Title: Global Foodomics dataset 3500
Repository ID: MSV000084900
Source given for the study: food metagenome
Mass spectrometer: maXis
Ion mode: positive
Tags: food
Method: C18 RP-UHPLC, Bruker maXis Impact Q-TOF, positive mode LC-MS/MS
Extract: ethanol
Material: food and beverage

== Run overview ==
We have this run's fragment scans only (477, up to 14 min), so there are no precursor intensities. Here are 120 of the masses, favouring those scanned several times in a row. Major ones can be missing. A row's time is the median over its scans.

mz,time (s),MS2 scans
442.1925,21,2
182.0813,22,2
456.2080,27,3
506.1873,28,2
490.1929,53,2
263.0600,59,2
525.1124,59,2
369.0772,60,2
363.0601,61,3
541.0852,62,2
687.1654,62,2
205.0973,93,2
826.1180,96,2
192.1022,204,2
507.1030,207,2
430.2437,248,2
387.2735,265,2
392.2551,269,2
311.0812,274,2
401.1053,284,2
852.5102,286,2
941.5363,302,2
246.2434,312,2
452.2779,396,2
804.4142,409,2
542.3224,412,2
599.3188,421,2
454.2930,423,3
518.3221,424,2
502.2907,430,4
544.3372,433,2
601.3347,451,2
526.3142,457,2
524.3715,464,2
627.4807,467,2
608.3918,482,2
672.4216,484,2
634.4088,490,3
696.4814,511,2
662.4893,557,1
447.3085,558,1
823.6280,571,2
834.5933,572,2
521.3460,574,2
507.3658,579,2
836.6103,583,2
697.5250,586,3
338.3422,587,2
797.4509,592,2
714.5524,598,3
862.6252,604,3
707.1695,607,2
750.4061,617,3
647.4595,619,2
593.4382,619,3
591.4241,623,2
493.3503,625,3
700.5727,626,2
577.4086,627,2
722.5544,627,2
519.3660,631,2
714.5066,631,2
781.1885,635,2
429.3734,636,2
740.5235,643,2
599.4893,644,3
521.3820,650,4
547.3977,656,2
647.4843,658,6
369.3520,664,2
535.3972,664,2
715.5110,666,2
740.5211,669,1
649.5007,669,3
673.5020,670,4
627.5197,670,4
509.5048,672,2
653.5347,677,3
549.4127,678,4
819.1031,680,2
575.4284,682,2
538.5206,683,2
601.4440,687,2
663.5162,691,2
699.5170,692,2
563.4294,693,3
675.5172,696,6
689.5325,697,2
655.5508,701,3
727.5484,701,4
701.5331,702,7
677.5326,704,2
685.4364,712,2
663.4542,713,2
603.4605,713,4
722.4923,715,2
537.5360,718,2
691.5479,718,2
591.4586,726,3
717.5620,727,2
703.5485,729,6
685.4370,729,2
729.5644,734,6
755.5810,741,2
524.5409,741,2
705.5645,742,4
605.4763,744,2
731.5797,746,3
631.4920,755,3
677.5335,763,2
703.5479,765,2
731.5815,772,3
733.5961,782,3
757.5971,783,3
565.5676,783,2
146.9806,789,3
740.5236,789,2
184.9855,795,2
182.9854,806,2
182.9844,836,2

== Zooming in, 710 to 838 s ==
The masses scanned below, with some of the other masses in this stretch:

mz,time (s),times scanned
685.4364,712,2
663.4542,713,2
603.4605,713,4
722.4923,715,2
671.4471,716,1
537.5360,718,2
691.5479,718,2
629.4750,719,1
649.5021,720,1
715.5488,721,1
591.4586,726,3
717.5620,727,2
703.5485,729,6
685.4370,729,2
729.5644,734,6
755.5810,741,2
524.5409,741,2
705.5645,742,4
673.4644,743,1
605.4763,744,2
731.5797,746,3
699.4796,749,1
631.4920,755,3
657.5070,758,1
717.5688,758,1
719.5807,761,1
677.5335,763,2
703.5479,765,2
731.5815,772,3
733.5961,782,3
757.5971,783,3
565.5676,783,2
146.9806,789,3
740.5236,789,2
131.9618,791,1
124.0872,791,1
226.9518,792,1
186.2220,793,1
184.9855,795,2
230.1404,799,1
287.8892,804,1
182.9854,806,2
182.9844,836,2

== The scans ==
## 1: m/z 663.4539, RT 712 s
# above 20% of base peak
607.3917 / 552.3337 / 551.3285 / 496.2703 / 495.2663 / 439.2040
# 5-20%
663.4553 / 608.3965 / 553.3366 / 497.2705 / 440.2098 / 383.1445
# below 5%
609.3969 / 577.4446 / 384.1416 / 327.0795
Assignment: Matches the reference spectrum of Tris(2,4-di-tert-butylphenyl)phosphate. Formula C42H63O4P, ion [M+H]+, structure CC(C)(C)c1ccc(OP(=O)(Oc2ccc(C(C)(C)C)cc2C(C)(C)C)Oc2ccc(C(C)(C)C)cc2C(C)(C)C)c(C(C)(C)C)c1. Class: Organic acids and derivatives / Organic phosphoric acids and derivatives.
Peak formulas, by exact mass: 663.4553: C42H64O4P+ (precursor) | 607.3917: C38H56O4P+ | 551.3285: C34H48O4P+ | 495.2663: C30H40O4P+ | 439.2040: C26H32O4P+ | 327.0795: C18H16O4P+

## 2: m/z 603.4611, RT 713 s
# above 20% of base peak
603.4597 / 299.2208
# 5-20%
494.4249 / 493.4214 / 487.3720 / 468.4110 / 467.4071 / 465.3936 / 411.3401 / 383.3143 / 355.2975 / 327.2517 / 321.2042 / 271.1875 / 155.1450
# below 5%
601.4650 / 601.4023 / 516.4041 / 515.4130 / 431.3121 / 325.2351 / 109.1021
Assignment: Ion formula C35H64NaO6+; adduct and structure open. A better scan would help confirm this.

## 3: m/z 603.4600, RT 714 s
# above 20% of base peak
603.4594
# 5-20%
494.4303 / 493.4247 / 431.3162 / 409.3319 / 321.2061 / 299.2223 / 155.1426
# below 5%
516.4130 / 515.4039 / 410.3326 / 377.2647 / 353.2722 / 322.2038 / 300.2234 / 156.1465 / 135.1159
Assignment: Tentative composition C35H64NaO6+.
Peak formulas, by exact mass: 603.4594: C35H64NaO6+ (precursor) | 409.3319: C25H45O4+ | 321.2061: C19H29O4+ | 299.2223: C17H31O4+ | 155.1426: C10H19O+

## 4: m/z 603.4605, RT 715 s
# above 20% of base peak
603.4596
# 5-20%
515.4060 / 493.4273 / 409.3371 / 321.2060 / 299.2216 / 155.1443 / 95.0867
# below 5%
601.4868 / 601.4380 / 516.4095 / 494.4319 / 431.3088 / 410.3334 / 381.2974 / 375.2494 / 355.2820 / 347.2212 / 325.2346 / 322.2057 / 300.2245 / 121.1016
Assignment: Tentative composition C35H64NaO6+.
Peak formulas, by exact mass: 603.4596: C35H64NaO6+ (precursor) | 515.4060: C31H56NaO4+ | 493.4273: C31H57O4+ | 381.2974: C21H42NaO4+ | 355.2820: C19H40NaO4+ | 325.2346: C17H34NaO4+ | 321.2060: C19H29O4+ | 299.2216: C17H31O4+ | 121.1016: C9H13+

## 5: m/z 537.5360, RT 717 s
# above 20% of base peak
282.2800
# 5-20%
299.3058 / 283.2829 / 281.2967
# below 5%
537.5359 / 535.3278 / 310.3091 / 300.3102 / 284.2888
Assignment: Tentatively N-[2-(hexadecanoylamino)ethyl]hexadecanamide, CCCCCCCCCCCCCCCC(=O)NCCNC(=O)CCCCCCCCCCCCCCC or a related isomer (C34H68N2O2, [M+H]+). Likely class: Fatty Acyls.
Peak formulas, by exact mass: 537.5359: C34H69N2O2+ (precursor) | 299.3058: C18H39N2O+ | 282.2800: C18H36NO+

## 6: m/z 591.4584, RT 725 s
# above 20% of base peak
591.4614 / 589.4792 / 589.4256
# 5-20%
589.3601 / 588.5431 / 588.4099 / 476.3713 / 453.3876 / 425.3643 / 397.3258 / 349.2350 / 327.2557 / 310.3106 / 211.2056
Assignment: Tentative composition C34H64NaO6+. A better scan would help confirm this.

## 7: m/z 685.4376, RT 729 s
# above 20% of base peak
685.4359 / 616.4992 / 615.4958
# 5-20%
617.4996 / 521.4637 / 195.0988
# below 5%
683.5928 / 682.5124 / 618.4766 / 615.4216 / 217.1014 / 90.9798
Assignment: Tentative composition C42H63NaO4P+. This ion alone may not settle the call. Much of the strong signal is not assigned to this ion.

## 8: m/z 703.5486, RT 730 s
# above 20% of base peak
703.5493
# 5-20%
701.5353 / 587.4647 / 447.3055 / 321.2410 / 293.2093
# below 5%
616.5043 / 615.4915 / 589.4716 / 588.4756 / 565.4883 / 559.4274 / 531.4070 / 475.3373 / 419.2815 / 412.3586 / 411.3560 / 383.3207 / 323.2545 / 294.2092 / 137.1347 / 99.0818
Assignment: Tentative composition C41H76NaO7+.

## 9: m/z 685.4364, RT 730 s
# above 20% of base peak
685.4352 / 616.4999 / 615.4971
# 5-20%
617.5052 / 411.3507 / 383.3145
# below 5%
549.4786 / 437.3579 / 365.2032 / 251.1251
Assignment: Tentative composition C42H63NaO4P+. This ion alone may not settle the call.

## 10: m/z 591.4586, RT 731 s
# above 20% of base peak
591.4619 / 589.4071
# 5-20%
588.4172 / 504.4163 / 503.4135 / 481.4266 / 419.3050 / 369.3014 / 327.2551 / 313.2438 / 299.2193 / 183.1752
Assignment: Tentative composition C34H64NaO6+. A better scan would help confirm this.

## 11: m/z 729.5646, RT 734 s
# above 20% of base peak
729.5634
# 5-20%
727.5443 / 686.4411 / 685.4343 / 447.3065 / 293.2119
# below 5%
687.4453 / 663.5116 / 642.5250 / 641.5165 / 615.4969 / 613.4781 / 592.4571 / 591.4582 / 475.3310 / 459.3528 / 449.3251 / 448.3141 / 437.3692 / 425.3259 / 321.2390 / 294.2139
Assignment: Tentative composition C43H78NaO7+. A better scan would help confirm this.

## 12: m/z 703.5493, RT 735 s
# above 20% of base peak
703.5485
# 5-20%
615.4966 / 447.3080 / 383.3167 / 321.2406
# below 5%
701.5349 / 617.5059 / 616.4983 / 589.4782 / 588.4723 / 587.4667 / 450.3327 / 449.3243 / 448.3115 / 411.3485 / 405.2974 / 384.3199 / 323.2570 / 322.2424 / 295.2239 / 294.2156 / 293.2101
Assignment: Tentative composition C41H76NaO7+.
Peak formulas, by exact mass: 703.5485: C41H76NaO7+ (precursor) | 615.4966: C37H68NaO5+ | 587.4667: C35H64NaO5+ | 449.3243: C25H46NaO5+ | 447.3080: C25H44NaO5+ | 411.3485: C25H47O4+ | 405.2974: C23H42NaO4+ | 383.3167: C23H43O4+ | 323.2570: C18H36NaO3+ | 321.2406: C18H34NaO3+ | 295.2239: C16H32NaO3+

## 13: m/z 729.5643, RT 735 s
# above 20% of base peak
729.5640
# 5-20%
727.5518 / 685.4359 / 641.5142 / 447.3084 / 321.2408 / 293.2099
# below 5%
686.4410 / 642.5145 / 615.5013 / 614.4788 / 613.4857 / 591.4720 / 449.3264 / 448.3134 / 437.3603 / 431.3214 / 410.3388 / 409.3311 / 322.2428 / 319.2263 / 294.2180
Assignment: Tentative composition C43H78NaO7+.
Peak formulas, by exact mass: 729.5640: C43H78NaO7+ (precursor) | 449.3264: C27H45O5+ | 447.3084: C25H44NaO5+ | 437.3603: C25H50NaO4+ | 409.3311: C25H45O4+ | 321.2408: C18H34NaO3+ | 319.2263: C20H31O3+ | 293.2099: C16H30NaO3+

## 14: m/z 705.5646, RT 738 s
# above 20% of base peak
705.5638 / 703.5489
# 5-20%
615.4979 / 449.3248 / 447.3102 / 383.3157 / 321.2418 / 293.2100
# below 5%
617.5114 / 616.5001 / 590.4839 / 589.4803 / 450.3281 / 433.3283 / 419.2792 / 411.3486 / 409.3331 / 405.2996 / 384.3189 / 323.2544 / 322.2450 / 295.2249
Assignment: Tentative composition C41H78NaO7+. A better scan would help confirm this.

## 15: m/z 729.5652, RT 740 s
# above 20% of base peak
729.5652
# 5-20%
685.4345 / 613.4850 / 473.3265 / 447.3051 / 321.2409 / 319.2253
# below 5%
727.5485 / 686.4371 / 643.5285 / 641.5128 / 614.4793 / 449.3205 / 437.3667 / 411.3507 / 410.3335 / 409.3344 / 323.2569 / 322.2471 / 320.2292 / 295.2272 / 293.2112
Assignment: Tentative composition C43H78NaO7+.

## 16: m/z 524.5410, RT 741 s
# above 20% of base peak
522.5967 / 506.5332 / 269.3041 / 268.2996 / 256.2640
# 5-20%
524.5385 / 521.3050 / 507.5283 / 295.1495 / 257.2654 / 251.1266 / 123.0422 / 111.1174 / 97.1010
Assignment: Ion C34H70NO2+, likely [M+H]+ of C34H69NO2; structure open.

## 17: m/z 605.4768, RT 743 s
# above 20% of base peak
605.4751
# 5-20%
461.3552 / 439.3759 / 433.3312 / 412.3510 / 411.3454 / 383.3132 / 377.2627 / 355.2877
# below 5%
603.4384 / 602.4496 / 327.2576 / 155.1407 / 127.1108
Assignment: Ion formula C35H66NaO6+; adduct and structure open. A better scan would help confirm this.

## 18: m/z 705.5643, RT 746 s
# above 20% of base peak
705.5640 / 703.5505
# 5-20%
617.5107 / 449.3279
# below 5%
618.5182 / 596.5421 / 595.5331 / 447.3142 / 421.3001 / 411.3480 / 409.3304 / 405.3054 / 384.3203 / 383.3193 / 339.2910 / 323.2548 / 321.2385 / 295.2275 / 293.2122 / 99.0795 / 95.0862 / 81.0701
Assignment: Tentative composition C41H78NaO7+. A better scan would help confirm this.

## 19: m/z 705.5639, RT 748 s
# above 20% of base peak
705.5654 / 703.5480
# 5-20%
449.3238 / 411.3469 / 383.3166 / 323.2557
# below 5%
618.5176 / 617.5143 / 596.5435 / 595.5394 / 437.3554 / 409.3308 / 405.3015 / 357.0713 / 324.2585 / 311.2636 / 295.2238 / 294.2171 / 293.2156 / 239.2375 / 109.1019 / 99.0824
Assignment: Tentative composition C41H78NaO7+. Likely class: Glycerolipids. A better scan would help confirm this.
Peak formulas, by exact mass: 705.5654: C41H78NaO7+ (precursor) | 449.3238: C25H46NaO5+ | 411.3469: C25H47O4+ | 409.3308: C25H45O4+ | 383.3166: C23H43O4+ | 323.2557: C18H36NaO3+ | 295.2238: C16H32NaO3+ | 239.2375: C16H31O+ | 109.1019: C8H13+

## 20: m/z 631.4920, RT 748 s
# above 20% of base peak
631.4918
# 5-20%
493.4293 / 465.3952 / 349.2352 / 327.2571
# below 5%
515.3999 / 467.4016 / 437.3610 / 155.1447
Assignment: Ion formula C37H68NaO6+; adduct and structure open. A better scan would help confirm this.

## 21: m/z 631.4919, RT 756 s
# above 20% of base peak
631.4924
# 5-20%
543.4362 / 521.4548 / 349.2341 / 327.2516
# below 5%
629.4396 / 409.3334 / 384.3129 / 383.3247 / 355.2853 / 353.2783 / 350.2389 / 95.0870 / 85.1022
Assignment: Ion formula C37H68NaO6+; adduct and structure open. A better scan would help confirm this.

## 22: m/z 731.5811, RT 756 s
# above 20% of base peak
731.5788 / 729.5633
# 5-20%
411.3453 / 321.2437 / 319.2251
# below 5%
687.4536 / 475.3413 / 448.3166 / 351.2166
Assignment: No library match. Tentative formulas, best first: C43H80NaO7+ 0.08.

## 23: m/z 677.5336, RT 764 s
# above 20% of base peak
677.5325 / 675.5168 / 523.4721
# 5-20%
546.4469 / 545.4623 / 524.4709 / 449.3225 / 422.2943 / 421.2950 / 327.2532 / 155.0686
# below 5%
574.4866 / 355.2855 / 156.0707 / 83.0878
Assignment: Tentative composition C39H74NaO7+.

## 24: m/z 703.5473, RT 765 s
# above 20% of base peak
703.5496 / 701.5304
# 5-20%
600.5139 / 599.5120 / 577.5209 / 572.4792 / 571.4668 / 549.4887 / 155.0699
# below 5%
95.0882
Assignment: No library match. Tentative formulas, best first: C38H75N2O9+ 0.27.

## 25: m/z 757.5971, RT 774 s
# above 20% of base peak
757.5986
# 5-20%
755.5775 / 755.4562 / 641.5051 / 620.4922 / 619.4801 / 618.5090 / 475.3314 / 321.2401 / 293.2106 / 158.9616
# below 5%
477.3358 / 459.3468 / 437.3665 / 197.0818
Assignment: Tentative composition C45H82NaO7+.

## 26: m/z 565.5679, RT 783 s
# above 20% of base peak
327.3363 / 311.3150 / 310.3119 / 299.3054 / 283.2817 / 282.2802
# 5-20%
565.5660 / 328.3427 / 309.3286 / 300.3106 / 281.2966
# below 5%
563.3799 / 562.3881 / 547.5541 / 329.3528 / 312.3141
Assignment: Ion C36H73N2O2+, likely [M+H]+ of C36H72N2O2; structure open.

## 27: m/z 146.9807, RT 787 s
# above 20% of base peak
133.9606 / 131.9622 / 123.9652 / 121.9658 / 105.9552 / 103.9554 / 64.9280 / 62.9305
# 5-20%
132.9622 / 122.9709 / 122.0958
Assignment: Reads as inorganic or metal-containing ion.

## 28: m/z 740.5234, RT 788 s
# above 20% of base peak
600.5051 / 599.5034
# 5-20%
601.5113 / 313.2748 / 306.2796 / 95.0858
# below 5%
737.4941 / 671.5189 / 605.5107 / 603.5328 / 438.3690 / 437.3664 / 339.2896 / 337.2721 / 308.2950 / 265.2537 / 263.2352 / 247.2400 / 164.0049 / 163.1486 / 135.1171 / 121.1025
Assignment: Level 3: PE 36:4 | C41H74NO8P | [M+H]+.
Peak formulas, by exact mass: 599.5034: C39H67O4+ | 313.2748: C19H37O3+ | 306.2796: C20H36NO+ | 95.0858: C7H11+

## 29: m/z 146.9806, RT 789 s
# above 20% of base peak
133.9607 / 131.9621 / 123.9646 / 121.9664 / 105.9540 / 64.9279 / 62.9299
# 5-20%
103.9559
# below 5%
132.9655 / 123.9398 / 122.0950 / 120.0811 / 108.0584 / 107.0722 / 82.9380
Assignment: Reads as inorganic or metal-containing ion.

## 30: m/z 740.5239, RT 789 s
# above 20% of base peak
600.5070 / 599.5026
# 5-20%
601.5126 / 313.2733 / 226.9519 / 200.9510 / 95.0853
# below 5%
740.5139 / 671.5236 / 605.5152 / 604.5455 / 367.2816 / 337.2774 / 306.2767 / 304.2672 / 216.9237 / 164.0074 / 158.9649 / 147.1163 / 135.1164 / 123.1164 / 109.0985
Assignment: PE 36:4, C41H74NO8P, [M+H]+; phosphatidylethanolamine by its class-specific fragments.
Peak formulas, by exact mass: 605.5152: C38H69O5+ | 599.5026: C39H67O4+ | 313.2733: C19H37O3+ | 135.1164: C10H15+ | 95.0853: C7H11+

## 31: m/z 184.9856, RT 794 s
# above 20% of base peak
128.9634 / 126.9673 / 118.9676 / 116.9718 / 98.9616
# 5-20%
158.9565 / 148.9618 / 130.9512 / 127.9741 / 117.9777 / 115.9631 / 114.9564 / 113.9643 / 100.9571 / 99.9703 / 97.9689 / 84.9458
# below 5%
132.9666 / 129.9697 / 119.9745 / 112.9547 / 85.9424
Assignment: Reads as inorganic or metal-containing ion.

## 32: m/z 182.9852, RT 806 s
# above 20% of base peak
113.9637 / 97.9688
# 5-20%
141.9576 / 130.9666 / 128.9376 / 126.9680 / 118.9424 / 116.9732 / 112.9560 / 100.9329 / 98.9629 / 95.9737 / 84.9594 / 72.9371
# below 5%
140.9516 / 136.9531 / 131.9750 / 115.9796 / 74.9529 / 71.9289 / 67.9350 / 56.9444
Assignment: Reads as inorganic or metal-containing ion.

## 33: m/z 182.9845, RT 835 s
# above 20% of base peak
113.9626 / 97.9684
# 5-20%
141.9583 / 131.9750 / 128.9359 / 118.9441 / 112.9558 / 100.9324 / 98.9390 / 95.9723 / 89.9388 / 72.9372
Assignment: Reads as inorganic or metal-containing ion.

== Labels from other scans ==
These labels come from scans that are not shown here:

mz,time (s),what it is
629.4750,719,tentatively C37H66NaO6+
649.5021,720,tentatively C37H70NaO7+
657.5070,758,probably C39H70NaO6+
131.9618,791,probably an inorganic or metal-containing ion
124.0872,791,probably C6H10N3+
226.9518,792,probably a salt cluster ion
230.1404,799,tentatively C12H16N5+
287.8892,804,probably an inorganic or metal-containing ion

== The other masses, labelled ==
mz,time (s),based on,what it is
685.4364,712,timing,"probably [M+Na]+ of the molecule that gives 663.4542 (putatively Tris(2,4-di-tert-butylphenyl)phosphate), usually a lab contaminant"
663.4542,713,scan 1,"putatively Tris(2,4-di-tert-butylphenyl)phosphate, C42H63O4P [M+H]+, usually a lab contaminant"
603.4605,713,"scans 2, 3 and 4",probably C35H64NaO6+
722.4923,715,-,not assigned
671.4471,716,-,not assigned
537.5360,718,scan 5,"tentatively N-[2-(hexadecanoylamino)ethyl]hexadecanamide or an isomer, C34H68N2O2 [M+H]+, usually a lab contaminant"
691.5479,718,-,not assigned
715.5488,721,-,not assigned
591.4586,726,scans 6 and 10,tentatively C34H64NaO6+
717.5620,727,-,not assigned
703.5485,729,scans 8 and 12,tentatively C41H76NaO7+
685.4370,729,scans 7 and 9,tentatively C42H63NaO4P+ (the spectrum may be mixed)
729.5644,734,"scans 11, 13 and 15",tentatively C43H78NaO7+
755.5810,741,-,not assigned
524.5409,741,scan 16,probably C34H69NO2 [M+H]+
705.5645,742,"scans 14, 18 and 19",tentatively C41H78NaO7+
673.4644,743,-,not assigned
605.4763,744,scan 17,probably C35H66NaO6+
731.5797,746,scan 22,not assigned
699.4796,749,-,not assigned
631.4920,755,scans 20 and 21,probably C37H68NaO6+
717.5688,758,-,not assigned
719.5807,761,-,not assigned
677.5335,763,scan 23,tentatively C39H74NaO7+
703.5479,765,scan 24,not assigned
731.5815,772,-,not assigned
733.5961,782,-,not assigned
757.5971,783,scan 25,tentatively C45H82NaO7+
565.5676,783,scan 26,probably C36H72N2O2 [M+H]+
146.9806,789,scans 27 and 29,probably an inorganic or metal-containing ion
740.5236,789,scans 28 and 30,"PE 36:4, C41H74NO8P [M+H]+"
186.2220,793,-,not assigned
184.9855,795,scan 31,probably an inorganic or metal-containing ion
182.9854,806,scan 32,probably an inorganic or metal-containing ion
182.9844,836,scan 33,probably an inorganic or metal-containing ion

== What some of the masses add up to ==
- At 713 s, 2 masses probably come from one molecule, putatively Tris(2,4-di-tert-butylphenyl)phosphate (C42H63O4P), usually a lab contaminant: 663.4542 [M+H]+ and 685.4364 [M+Na]+.